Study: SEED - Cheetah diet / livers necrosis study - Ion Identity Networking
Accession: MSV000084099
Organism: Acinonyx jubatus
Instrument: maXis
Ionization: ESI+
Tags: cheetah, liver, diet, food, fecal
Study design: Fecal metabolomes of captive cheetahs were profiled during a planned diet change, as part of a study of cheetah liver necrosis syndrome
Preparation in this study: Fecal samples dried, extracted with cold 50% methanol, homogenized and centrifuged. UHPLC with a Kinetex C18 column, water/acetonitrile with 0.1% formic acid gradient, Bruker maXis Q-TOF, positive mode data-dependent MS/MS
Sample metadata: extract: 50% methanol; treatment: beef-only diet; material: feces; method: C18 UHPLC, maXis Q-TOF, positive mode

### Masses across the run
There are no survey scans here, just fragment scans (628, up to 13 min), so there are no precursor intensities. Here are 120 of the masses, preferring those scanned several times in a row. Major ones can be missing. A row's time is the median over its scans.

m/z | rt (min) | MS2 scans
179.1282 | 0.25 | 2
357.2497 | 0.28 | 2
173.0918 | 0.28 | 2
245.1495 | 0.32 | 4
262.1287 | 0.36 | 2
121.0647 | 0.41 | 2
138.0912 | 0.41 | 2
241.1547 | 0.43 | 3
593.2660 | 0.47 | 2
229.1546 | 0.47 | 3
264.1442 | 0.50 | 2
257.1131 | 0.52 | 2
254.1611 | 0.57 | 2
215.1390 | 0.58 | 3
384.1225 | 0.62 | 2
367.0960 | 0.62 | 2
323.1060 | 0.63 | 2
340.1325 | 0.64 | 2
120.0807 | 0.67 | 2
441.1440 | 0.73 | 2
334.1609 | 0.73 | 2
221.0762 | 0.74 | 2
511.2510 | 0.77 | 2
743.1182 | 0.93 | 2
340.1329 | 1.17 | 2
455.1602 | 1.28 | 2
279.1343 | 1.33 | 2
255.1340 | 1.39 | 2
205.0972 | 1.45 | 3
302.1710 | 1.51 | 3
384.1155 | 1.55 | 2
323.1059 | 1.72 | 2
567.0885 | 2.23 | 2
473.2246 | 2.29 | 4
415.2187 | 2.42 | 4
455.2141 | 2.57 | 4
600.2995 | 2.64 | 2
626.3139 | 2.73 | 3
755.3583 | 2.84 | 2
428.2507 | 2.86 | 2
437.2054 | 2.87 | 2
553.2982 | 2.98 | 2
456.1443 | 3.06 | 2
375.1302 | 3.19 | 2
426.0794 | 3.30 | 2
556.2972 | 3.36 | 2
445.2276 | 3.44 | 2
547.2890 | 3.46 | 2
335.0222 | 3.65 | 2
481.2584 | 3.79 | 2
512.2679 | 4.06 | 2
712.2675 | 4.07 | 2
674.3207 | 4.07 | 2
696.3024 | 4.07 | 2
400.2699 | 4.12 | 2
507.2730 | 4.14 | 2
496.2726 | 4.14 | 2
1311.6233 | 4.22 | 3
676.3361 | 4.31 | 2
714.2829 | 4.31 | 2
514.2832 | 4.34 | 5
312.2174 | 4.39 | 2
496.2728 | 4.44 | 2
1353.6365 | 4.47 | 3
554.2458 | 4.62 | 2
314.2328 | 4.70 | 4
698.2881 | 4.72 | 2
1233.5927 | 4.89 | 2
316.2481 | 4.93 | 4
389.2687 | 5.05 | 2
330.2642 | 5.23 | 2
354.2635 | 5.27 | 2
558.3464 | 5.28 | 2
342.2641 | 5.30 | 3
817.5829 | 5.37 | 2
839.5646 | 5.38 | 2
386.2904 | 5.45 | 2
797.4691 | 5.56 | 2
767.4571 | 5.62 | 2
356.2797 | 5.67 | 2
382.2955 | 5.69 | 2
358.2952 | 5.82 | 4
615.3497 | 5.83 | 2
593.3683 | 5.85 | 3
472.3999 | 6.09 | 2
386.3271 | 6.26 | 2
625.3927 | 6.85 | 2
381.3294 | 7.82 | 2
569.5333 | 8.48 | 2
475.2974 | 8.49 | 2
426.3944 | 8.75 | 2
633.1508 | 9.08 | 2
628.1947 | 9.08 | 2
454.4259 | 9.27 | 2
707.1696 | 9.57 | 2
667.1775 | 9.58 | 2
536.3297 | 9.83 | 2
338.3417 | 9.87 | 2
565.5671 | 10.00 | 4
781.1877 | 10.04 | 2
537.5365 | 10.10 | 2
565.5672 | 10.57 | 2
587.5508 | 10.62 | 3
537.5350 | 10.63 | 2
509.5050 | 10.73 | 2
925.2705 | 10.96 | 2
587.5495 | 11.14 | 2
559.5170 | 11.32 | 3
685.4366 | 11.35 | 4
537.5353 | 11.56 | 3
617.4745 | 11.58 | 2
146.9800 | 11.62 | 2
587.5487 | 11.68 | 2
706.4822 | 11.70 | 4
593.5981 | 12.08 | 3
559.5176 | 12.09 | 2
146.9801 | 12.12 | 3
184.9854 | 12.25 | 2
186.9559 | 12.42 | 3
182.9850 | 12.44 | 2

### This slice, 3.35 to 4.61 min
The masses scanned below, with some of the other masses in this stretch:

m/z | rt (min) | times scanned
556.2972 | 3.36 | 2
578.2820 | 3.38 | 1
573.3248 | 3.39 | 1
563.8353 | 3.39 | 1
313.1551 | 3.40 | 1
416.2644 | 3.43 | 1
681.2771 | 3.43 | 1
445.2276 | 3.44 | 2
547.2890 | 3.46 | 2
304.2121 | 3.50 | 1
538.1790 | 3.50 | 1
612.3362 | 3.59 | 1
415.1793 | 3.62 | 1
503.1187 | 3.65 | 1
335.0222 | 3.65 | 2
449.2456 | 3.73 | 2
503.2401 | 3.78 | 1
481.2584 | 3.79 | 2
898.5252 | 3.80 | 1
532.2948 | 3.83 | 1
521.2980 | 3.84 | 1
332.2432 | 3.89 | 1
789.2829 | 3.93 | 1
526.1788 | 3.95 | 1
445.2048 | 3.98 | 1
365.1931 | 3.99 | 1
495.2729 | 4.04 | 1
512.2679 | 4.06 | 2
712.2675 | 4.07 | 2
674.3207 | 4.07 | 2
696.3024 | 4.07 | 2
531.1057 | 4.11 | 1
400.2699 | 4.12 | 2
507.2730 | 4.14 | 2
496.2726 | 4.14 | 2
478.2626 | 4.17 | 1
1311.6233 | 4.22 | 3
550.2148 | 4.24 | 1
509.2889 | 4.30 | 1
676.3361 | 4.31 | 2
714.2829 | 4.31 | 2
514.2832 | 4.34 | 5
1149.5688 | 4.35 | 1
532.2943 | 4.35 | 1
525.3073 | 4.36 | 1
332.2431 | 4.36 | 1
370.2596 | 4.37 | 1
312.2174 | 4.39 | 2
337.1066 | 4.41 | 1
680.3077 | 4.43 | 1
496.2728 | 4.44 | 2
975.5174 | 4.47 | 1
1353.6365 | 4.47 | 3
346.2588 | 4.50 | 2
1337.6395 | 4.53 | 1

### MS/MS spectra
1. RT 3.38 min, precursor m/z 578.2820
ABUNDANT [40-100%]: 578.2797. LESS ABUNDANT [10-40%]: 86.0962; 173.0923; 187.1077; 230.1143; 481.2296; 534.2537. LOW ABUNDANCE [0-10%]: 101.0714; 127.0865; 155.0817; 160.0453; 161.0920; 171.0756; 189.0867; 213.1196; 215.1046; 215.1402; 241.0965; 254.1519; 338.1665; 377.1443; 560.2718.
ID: Tentative composition C25H41N5NaO9+. Another ion of the same compound would help confirm this. Confidence 0.68.
Peak formulas, by exact mass:
- 86.0962 C5H12N+
- 101.0714 C4H9N2O+
- 127.0865 C6H11N2O+
- 155.0817 C7H11N2O2+
- 161.0920 C6H13N2O3+
- 171.0756 C7H11N2O3+
- 173.0923 C7H13N2O3+
- 187.1077 C8H15N2O3+
- 189.0867 C7H13N2O4+
- 213.1196 C5H17N4O5+
- 215.1046 C12H16NaO2+
- 215.1402 C13H20NaO+
- 241.0965 C14H13N2O2+
- 254.1519 C15H21NNaO+
- 338.1665 C11H24N5O7+
- 377.1443 C17H24NNaO7+•
- 481.2296 C22H33N4O8+ loss of C3H8NNaO
- 534.2537 C23H37N5NaO8+ loss of C2H4O
- 578.2797 precursor

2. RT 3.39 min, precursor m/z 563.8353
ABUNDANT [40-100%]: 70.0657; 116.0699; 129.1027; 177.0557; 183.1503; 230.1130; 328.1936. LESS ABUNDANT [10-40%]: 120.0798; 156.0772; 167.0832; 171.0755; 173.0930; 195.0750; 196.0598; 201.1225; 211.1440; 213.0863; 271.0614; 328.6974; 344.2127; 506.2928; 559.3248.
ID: Low-mass fragments fit 156.0772 C6H10N3O2+, 129.1027 C6H13N2O+.

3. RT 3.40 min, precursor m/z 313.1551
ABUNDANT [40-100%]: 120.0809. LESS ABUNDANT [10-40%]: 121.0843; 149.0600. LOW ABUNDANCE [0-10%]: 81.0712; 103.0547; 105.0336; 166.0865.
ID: Tentatively Phe-Phe, NC(Cc1ccccc1)C(=O)NC(Cc1ccccc1)C(=O)O or a related isomer (C18H20N2O3, [M+H]+). Confidence 0.64. Class: Carboxylic acids and derivatives.
Peak formulas, by exact mass:
- 103.0547 C8H7+
- 105.0336 C7H5O+
- 120.0809 C8H10N+
- 149.0600 C9H9O2+
- 166.0865 C9H12NO2+

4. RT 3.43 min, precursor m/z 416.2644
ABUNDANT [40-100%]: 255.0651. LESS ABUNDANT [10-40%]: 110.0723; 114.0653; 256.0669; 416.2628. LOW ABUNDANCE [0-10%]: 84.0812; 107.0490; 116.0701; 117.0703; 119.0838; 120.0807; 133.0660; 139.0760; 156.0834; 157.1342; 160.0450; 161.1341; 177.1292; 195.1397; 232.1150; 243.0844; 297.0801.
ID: Low-mass fragments fit 120.0807 C8H10N+, 117.0703 C9H9+, 107.0490 C7H7O+, 84.0812 C5H10N+.

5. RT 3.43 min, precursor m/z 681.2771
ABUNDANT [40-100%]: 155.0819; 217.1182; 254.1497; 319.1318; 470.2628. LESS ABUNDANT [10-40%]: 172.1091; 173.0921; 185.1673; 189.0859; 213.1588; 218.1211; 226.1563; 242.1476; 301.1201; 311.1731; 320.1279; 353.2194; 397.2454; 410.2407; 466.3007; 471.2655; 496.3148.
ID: Low-mass fragments fit 173.0921 C7H13N2O3+, 155.0819 C7H11N2O2+.

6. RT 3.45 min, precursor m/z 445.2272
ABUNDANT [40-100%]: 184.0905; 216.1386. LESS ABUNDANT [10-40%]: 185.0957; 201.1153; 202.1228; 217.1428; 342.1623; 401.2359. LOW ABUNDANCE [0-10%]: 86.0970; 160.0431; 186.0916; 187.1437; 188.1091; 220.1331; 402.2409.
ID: Tentative formulas, best first: C23H33N4O3S+, score 0.38.

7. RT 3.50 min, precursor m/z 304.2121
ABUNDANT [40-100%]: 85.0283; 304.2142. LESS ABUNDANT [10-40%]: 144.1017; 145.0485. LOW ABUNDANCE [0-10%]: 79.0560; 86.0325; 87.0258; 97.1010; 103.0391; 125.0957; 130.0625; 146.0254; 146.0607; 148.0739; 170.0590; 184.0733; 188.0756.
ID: acylcarnitine; CAR 8:0;O; C15H29NO5; [M+H]+.
Peak formulas, by exact mass:
- 85.0283 C4H5O2+
- 103.0391 C4H7O3+
- 125.0957 C8H13O+
- 144.1017 C7H14NO2+
- 146.0607 C9H8NO+
- 304.2142 precursor

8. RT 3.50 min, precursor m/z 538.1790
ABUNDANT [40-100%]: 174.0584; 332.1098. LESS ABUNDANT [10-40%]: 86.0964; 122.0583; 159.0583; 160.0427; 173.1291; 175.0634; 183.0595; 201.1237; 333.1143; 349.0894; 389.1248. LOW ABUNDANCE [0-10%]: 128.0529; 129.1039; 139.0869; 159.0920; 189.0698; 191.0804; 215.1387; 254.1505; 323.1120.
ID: Ion C23H32N5O6S2+, likely [M+H]+ of C23H31N5O6S2; structure open. Confidence 0.89.
Peak formulas, by exact mass:
- 86.0964 C5H12N+
- 128.0529 C6H10NS+
- 139.0869 C7H11N2O+
- 159.0583 C6H11N2OS+
- 159.0920 C10H11N2+
- 160.0427 C6H10NO2S+
- 173.1291 C8H17N2O2+
- 174.0584 C7H12NO2S+
- 201.1237 C9H17N2O3+
- 215.1387 C10H19N2O3+
- 254.1505 C12H20N3O3+
Possible structures for C23H31N5O6S2 [M+H]+ (probability):
- CC1(C)SC(CNC(=O)C2N3C(=O)C(NC(=O)C(N)c4ccc(O)cc4)C3SC2(C)C)NC1C(=O)O (in silico) 23%
- other 77%

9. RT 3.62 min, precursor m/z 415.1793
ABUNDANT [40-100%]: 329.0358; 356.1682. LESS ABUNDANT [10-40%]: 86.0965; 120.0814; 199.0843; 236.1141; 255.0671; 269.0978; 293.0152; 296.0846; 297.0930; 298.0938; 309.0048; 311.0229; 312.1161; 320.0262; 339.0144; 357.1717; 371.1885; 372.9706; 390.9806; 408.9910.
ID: Mass differences fit CO2 to 371.1885. Low-mass fragments fit 86.0965 C5H12N+.

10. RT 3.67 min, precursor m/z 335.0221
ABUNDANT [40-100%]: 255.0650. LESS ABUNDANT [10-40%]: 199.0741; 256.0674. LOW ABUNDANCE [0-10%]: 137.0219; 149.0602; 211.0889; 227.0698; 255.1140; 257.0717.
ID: Ion C15H11O7S+, likely [M+H]+ of C15H10O7S; structure open. A better scan would help confirm this. Confidence 0.91.
Peak formulas, by exact mass:
- 227.0698 C14H11O3+
- 255.0650 C15H11O4+ loss of SO3
Possible structures for C15H10O7S [M+H]+ (probability):
- Daidzein 4'-sulfate, O=c1c(-c2ccc(OS(=O)(=O)O)cc2)coc2cc(O)ccc12 8%
- [3-(4-hydroxyphenyl)-4-oxochromen-7-yl] hydrogen sulfate, O=c1c(-c2ccc(O)cc2)coc2cc(OS(=O)(=O)O)ccc12 4%
- other 88%

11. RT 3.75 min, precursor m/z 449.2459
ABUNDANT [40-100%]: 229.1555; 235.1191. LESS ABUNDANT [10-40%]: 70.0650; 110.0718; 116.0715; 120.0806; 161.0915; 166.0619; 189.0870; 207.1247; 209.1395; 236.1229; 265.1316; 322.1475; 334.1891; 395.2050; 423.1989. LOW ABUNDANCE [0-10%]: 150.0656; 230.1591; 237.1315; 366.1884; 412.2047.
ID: Reads as magnesium adduct ion (MgC17H37N4O8+). Confidence 0.81.

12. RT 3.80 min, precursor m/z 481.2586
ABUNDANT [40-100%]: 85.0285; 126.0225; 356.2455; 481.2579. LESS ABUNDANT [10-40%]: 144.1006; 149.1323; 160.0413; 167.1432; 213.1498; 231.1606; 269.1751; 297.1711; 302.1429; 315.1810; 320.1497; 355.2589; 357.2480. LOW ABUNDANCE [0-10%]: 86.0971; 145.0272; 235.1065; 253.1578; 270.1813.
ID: Ion C21H41N2O8S+, likely [M+H]+ of C21H40N2O8S; structure open. Confidence 0.94. Class: Fatty Acyls.
Peak formulas, by exact mass:
- 85.0285 C4H5O2+
- 86.0971 C5H12N+
- 126.0225 C2H8NO3S+
- 149.1323 C11H17+
- 167.1432 C11H19O+
- 269.1751 C15H25O4+
- 302.1429 C14H24NO4S+
- 315.1810 C16H27O6+
- 355.2589 C19H35N2O4+
- 481.2579 precursor
Possible structures for C21H40N2O8S [M+H]+ (probability):
- C[N+](C)(C)CC(CC(=O)[O-])OC(=O)CCCCCCCCCCC(=O)NCCS(=O)(=O)O (in silico) 22%
- other 78%

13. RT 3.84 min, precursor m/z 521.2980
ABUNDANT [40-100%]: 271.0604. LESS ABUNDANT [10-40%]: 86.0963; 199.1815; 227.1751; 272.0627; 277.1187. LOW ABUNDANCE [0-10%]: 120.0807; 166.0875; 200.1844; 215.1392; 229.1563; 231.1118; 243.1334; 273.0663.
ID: Tentative composition C26H41N4O7+. A better scan would help confirm this. Confidence 0.70.
Peak formulas, by exact mass:
- 86.0963 C5H12N+
- 215.1392 C10H19N2O3+
- 227.1751 C12H23N2O2+
- 231.1118 C13H15N2O2+
- 243.1334 C11H19N2O4+
- 277.1187 C14H17N2O4+
Possible structures for C26H40N4O7 [M+H]+ (probability):
- CCC(C)C(N)C(=O)NC(C(=O)NC(CCC(=O)O)C(=O)NC(Cc1ccccc1)C(=O)O)C(C)CC (in silico) 7%
- CCC(C)C(N)C(=O)NC(CC(C)C)C(=O)NC(CCC(=O)O)C(=O)NC(Cc1ccccc1)C(=O)O (in silico) 3%
- CCC(C)C(NC(=O)C(N)CC(C)C)C(=O)NC(CCC(=O)O)C(=O)NC(Cc1ccccc1)C(=O)O (in silico) 3%
- other 87%

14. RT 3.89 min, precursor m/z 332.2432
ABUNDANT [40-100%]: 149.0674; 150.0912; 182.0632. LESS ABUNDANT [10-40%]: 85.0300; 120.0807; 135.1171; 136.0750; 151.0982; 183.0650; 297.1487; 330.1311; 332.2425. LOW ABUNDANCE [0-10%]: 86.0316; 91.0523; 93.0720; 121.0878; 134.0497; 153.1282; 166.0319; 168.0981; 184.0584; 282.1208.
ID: Composition C17H34NO5+; not identified further. Confidence 0.97. Class: Fatty Acyls. A better scan would help confirm this.
Peak formulas, by exact mass:
- 120.0807 C8H10N+
- 135.1171 C10H15+
- 136.0750 C8H10NO+
- 150.0912 C9H12NO+
- 151.0982 C9H13NO+•
- 153.1282 C10H17O+
- 332.2425 precursor

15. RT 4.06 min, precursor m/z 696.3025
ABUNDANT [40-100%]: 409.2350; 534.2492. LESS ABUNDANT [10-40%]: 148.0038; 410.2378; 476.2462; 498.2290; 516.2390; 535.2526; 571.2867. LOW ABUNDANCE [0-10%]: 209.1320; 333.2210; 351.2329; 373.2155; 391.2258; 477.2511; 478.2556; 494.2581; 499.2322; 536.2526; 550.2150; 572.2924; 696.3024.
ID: Tentative composition C32H51NNaO12S+. Confidence 0.69.
Peak formulas, by exact mass:
- 209.1320 C16H17+
- 333.2210 C24H29O+
- 351.2329 C19H36NaO2S+
- 373.2155 C26H29O2+
- 409.2350 C24H34NaO4+
- 498.2290 C26H37NNaO5S+
- 516.2390 C26H39NNaO6S+
- 534.2492 C26H41NNaO7S+
- 571.2867 C30H44NaO9+
- 696.3024 precursor
Possible structures for C32H51NO12S [M+Na]+ (probability):
- CC(CCC(=O)NCCS(=O)(=O)O)C1CCC2C3C(O)CC4=CC(=O)CCC4(C)C3CC(OC3OC(CO)C(O)C(O)C3O)C12C (in silico) 12%
- CC(CCC(=O)NCCS(=O)(=O)O)C1CCC2C3C(OC4OC(CO)C(O)C(O)C4O)CC4=CC(=O)CCC4(C)C3CC(O)C12C (in silico) 3%
- other 85%

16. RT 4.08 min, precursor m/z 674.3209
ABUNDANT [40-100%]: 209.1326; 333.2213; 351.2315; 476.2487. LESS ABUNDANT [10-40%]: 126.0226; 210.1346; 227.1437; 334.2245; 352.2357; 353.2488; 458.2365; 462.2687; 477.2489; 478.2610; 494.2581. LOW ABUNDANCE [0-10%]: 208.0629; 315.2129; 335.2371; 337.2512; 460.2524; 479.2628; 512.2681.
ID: Tentative composition C32H52NO12S+. Confidence 0.59.
Peak formulas, by exact mass:
- 126.0226 C2H8NO3S+
- 208.0629 C7H14NO4S+
- 209.1326 C16H17+
- 227.1437 C16H19O+
- 333.2213 C24H29O+
- 335.2371 C24H31O+
- 351.2315 C24H31O2+
- 460.2524 C26H38NO4S+
- 462.2687 C22H40NO9+
- 476.2487 C22H38NO10+
- 477.2489 C26H37O8+
- 478.2610 C26H40NO5S+
- 494.2581 C26H40NO6S+
- 512.2681 C26H42NO7S+
Possible structures for C32H51NO12S [M+H]+ (probability):
- CC(CCC(=O)NCCS(=O)(=O)O)C1CCC2C3C(O)CC4=CC(=O)CCC4(C)C3CC(OC3OC(CO)C(O)C(O)C3O)C12C (in silico) 8%
- CC(CCC(=O)NCCS(=O)(=O)O)C1CCC2C3C(OC4OC(CO)C(O)C(O)C4O)CC4=CC(=O)CCC4(C)C3CC(O)C12C (in silico) 4%
- other 88%

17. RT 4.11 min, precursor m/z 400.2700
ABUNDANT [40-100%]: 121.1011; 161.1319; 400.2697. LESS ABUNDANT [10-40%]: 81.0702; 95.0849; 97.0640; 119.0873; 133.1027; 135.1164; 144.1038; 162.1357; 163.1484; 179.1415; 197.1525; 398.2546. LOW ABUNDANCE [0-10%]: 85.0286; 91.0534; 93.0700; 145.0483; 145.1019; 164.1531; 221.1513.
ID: Tentative composition C21H38NO6+. Confidence 0.75.
Peak formulas, by exact mass:
- 81.0702 C6H9+
- 85.0286 C4H5O2+
- 91.0534 C7H7+
- 93.0700 C7H9+
- 95.0849 C7H11+
- 97.0640 C6H9O+
- 121.1011 C9H13+
- 135.1164 C10H15+
- 145.1019 C11H13+
- 161.1319 C12H17+
- 163.1484 C12H19+
- 400.2697 precursor

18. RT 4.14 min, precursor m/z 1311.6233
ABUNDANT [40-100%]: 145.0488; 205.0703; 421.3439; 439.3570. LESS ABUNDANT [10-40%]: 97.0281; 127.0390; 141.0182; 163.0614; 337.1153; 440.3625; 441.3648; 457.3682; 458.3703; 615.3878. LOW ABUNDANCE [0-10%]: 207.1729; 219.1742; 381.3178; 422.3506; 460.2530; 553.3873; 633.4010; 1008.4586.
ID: Ion C61H99O30+, likely [M+H]+ of C61H98O30; structure open. Confidence 0.90. Class: Organooxygen compounds.
Peak formulas, by exact mass:
- 97.0281 C5H5O2+
- 127.0390 C6H7O3+
- 141.0182 C6H5O4+
- 145.0488 C6H9O4+
- 205.0703 C8H13O6+
- 219.1742 C15H23O+
- 439.3570 C30H47O2+
- 457.3682 C30H49O3+
Possible structures for C61H98O30 [M+H]+ (probability):
- CC(=O)OCC1OC(OC2C(O)COC(OC3C(O)C(C)(C)CC4C5=CCC6C7(C)CCC(OC8OC(C(=O)O)C(O)C(O)C8OC8OC(CO)C(O)C(O)C8OC8OC(CO)C(O)C(O)C8O)C(C)(CO)C7CCC6(C)C5(C)CCC43C)C2O)C(O)C(O)C1O (in silico) 9%
- CC(=O)OC1C(OC2OCC(O)C(OC3OC(CO)C(O)C(O)C3O)C2O)C2(C)CCC3(C)C(=CCC4C5(C)CCC(OC6OC(C(=O)O)C(O)C(O)C6OC6OC(CO)C(O)C(O)C6OC6OC(CO)C(O)C(O)C6O)C(C)(CO)C5CCC43C)C2CC1(C)C 7%
- other 84%

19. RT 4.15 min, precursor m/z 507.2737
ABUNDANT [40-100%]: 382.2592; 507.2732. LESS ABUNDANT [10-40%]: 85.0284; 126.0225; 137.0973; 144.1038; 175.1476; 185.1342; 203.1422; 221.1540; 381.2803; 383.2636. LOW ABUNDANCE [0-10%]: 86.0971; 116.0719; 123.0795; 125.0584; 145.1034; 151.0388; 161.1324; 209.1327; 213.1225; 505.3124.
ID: Tentative composition C23H43N2O8S+. Confidence 0.51.
Peak formulas, by exact mass:
- 85.0284 C4H5O2+
- 86.0971 C5H12N+
- 123.0795 C8H11O+
- 126.0225 C2H8NO3S+
- 151.0388 C8H7O3+
- 161.1324 C12H17+
- 175.1476 C13H19+
- 203.1422 C14H19O+
- 213.1225 C10H17N2O3+
- 221.1540 C14H21O2+
- 382.2592 C21H36NO5+
- 507.2732 precursor

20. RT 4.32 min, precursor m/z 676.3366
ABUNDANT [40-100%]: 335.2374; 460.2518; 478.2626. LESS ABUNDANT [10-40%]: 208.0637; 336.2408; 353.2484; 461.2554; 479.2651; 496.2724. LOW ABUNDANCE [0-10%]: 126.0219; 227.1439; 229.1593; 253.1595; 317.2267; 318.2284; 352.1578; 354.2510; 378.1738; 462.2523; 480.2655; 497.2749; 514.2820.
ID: Ion C32H54NO12S+, likely [M+H]+ of C32H53NO12S; structure open. Confidence 0.83. Class: Steroids and steroid derivatives.
Peak formulas, by exact mass:
- 126.0219 C2H8NO3S+
- 208.0637 C7H14NO4S+
- 227.1439 C16H19O+
- 253.1595 C18H21O+
- 317.2267 C24H29+
- 335.2374 C24H31O+
- 352.1578 C18H26NO4S+
- 353.2484 C24H33O2+
- 378.1738 C20H28NO4S+
- 462.2523 C22H40NO7S+
- 478.2626 C26H40NO5S+
- 496.2724 C26H42NO6S+
- 514.2820 C26H44NO7S+

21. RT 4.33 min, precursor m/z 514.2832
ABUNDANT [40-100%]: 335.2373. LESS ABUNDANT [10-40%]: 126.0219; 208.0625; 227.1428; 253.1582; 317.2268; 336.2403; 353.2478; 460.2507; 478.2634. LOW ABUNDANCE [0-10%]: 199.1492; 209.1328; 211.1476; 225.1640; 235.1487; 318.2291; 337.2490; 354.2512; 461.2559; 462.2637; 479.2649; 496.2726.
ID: Likely 7-oxo-taurodeoxycholate, CC(CCC(=O)NCCS(=O)(=O)O)C1CCC2C3C(=O)CC4CC(O)CCC4(C)C3CC(O)C12C (C26H43NO7S, [M+H]+). Confidence 0.70. Class: Steroids and steroid derivatives.
Peak formulas, by exact mass:
- 126.0219 C2H8NO3S+
- 209.1328 C16H17+
- 211.1476 C16H19+
- 225.1640 C17H21+
- 227.1428 C16H19O+
- 235.1487 C18H19+
- 253.1582 C18H21O+
- 317.2268 C24H29+
- 335.2373 C24H31O+
- 353.2478 C24H33O2+
- 460.2507 C26H38NO4S+ loss of 3 H2O
- 478.2634 C26H40NO5S+ loss of 2 H2O
- 496.2726 C26H42NO6S+ loss of H2O
Possible structures for C26H43NO7S [M+H]+ (probability):
- 7-oxo-taurodeoxycholate, CC(CCC(=O)NCCS(=O)(=O)O)C1CCC2C3C(=O)CC4CC(O)CCC4(C)C3CC(O)C12C 70%
- other 30%

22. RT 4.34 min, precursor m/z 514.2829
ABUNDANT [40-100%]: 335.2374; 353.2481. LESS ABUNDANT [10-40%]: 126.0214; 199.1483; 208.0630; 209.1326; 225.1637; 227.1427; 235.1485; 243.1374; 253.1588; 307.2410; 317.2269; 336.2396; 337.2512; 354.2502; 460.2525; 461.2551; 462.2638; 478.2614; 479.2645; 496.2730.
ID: Likely 7-oxo-taurodeoxycholate, CC(CCC(=O)NCCS(=O)(=O)O)C1CCC2C3C(=O)CC4CC(O)CCC4(C)C3CC(O)C12C (C26H43NO7S, [M+H]+). Confidence 0.70. Class: Steroids and steroid derivatives.
Peak formulas, by exact mass:
- 126.0214 C2H8NO3S+
- 199.1483 C15H19+
- 208.0630 C7H14NO4S+
- 209.1326 C16H17+
- 225.1637 C17H21+
- 227.1427 C16H19O+
- 235.1485 C18H19+
- 243.1374 C16H19O2+
- 253.1588 C18H21O+
- 307.2410 C23H31+
- 317.2269 C24H29+
- 335.2374 C24H31O+
- 353.2481 C24H33O2+
- 460.2525 C26H38NO4S+ loss of 3 H2O
- 478.2614 C26H40NO5S+ loss of 2 H2O
- 496.2730 C26H42NO6S+ loss of H2O
Possible structures for C26H43NO7S [M+H]+ (probability):
- 7-oxo-taurodeoxycholate, CC(CCC(=O)NCCS(=O)(=O)O)C1CCC2C3C(=O)CC4CC(O)CCC4(C)C3CC(O)C12C 70%
- other 30%

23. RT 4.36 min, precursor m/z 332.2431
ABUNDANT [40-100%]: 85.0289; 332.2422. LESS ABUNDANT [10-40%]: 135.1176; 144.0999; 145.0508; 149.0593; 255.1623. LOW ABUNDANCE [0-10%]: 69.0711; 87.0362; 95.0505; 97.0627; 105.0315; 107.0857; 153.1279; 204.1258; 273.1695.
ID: Composition C17H34NO5+; not identified further. Confidence 1.00.
Peak formulas, by exact mass:
- 85.0289 C4H5O2+
- 107.0857 C8H11+
- 135.1176 C10H15+
- 149.0593 C9H9O2+
- 153.1279 C10H17O+
- 273.1695 C14H25O5+ loss of C3H9N
- 332.2422 precursor

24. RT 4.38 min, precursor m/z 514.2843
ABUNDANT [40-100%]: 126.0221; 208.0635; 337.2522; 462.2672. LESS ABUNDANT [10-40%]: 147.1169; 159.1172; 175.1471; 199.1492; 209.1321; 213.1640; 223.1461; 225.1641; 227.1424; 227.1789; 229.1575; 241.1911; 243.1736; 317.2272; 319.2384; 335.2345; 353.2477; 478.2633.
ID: Composition C26H44NO7S+; not identified further. Confidence 0.97. Class: Steroids and steroid derivatives.
Peak formulas, by exact mass:
- 126.0221 C2H8NO3S+
- 147.1169 C11H15+
- 159.1172 C12H15+
- 208.0635 C7H14NO4S+
- 209.1321 C16H17+
- 213.1640 C16H21+
- 225.1641 C17H21+
- 227.1424 C16H19O+
- 227.1789 C17H23+
- 243.1736 C17H23O+
- 317.2272 C24H29+
- 337.2522 C24H33O+
- 353.2477 C24H33O2+
- 478.2633 C26H40NO5S+ loss of 2 H2O

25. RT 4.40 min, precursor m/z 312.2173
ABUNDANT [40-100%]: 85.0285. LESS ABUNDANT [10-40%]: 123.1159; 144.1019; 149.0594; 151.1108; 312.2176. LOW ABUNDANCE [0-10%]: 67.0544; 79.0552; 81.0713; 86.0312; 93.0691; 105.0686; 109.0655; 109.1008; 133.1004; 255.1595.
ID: Composition C17H30NO4+; not identified further. Confidence 1.00. Class: Fatty Acyls.
Peak formulas, by exact mass:
- 79.0552 C6H7+
- 85.0285 C4H5O2+
- 93.0691 C7H9+
- 109.0655 C7H9O+
- 109.1008 C8H13+
- 123.1159 C9H15+
- 133.1004 C10H13+
- 144.1019 C7H14NO2+
- 149.0594 C9H9O2+
- 151.1108 C10H15O+
- 255.1595 C14H23O4+ loss of C3H7N
- 312.2176 precursor

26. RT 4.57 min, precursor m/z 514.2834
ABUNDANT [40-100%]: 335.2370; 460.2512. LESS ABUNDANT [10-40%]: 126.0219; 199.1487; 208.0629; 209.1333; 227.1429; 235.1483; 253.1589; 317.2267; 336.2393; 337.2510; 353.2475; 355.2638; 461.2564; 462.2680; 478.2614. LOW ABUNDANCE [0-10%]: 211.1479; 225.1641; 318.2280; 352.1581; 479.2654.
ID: [M+H]+ of C26H43NO7S; best candidate, uncertain: 7-oxo-taurodeoxycholate, CC(CCC(=O)NCCS(=O)(=O)O)C1CCC2C3C(=O)CC4CC(O)CCC4(C)C3CC(O)C12C. Confidence 0.51. Class: Steroids and steroid derivatives.
Peak formulas, by exact mass:
- 126.0219 C2H8NO3S+
- 199.1487 C15H19+
- 208.0629 C7H14NO4S+
- 209.1333 C16H17+
- 211.1479 C16H19+
- 225.1641 C17H21+
- 227.1429 C16H19O+
- 235.1483 C18H19+
- 253.1589 C18H21O+
- 317.2267 C24H29+
- 335.2370 C24H31O+
- 352.1581 C18H26NO4S+
- 353.2475 C24H33O2+
- 355.2638 C24H35O2+
- 460.2512 C26H38NO4S+ loss of 3 H2O
- 478.2614 C26H40NO5S+ loss of 2 H2O
Possible structures for C26H43NO7S [M+H]+ (probability):
- 7-oxo-taurodeoxycholate, CC(CCC(=O)NCCS(=O)(=O)O)C1CCC2C3C(=O)CC4CC(O)CCC4(C)C3CC(O)C12C 51%
- other 49%

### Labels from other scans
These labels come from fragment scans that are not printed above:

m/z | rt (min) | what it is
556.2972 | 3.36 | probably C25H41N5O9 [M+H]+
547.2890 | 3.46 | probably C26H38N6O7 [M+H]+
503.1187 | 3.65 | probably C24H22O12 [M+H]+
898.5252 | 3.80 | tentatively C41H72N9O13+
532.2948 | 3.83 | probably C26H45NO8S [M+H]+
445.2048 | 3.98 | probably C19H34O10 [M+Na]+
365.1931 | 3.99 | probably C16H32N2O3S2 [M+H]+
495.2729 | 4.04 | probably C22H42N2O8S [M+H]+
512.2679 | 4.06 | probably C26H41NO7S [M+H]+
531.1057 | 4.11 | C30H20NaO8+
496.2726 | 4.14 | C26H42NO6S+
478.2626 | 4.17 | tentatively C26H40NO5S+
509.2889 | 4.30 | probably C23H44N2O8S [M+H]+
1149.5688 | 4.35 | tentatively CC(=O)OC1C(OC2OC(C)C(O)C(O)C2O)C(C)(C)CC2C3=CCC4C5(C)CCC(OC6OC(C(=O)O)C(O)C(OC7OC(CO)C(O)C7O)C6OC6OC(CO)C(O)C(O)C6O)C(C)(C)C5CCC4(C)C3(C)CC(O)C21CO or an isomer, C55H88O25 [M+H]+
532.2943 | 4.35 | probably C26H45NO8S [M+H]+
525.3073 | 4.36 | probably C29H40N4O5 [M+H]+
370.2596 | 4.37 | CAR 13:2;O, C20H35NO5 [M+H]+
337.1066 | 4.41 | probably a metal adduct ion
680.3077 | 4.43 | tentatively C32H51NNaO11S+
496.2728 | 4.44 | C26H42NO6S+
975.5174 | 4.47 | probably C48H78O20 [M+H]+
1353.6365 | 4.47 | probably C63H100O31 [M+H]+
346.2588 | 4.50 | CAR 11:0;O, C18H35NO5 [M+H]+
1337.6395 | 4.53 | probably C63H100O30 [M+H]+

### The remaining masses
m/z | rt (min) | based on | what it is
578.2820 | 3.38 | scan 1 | tentatively C25H41N5NaO9+
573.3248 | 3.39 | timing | probably [M+NH4]+ of the molecule that gives 556.2972 (C25H41N5O9)
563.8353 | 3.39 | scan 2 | unassigned
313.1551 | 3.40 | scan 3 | tentatively Phe-Phe or an isomer, C18H20N2O3 [M+H]+
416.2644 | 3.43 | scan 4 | unassigned
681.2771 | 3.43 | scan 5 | unassigned
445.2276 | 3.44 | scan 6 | unassigned
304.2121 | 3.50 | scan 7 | CAR 8:0;O, C15H29NO5 [M+H]+
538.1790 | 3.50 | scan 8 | probably C23H31N5O6S2 [M+H]+
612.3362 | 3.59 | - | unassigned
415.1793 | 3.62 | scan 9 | unassigned
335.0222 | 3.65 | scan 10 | probably C15H10O7S [M+H]+
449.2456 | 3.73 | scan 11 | probably a magnesium adduct ion
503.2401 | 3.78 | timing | probably [M+Na]+ of the molecule that gives 481.2584 (C21H40N2O8S)
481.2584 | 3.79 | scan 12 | probably C21H40N2O8S [M+H]+
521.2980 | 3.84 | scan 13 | tentatively C26H41N4O7+
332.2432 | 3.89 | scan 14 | probably C17H34NO5+
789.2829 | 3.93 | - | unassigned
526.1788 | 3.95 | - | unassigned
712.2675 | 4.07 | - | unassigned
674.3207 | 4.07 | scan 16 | tentatively C32H52NO12S+
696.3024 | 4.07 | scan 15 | tentatively C32H51NNaO12S+
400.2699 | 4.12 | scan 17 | tentatively C21H38NO6+
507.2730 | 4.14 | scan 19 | tentatively C23H43N2O8S+
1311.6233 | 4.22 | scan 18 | probably C61H98O30 [M+H]+
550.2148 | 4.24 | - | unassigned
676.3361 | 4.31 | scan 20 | probably C32H53NO12S [M+H]+
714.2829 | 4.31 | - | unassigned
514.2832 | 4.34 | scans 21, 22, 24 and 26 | likely 7-oxo-taurodeoxycholate, C26H43NO7S [M+H]+
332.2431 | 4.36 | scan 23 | C17H34NO5+
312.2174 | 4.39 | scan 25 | C17H30NO4+

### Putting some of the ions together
- At 3.36 min, 2 masses probably come from one molecule, C25H41N5O9: 556.2972 [M+H]+ and 573.3248 [M+NH4]+.
- At 3.79 min, 2 masses probably come from one molecule, C21H40N2O8S: 481.2584 [M+H]+ and 503.2401 [M+Na]+.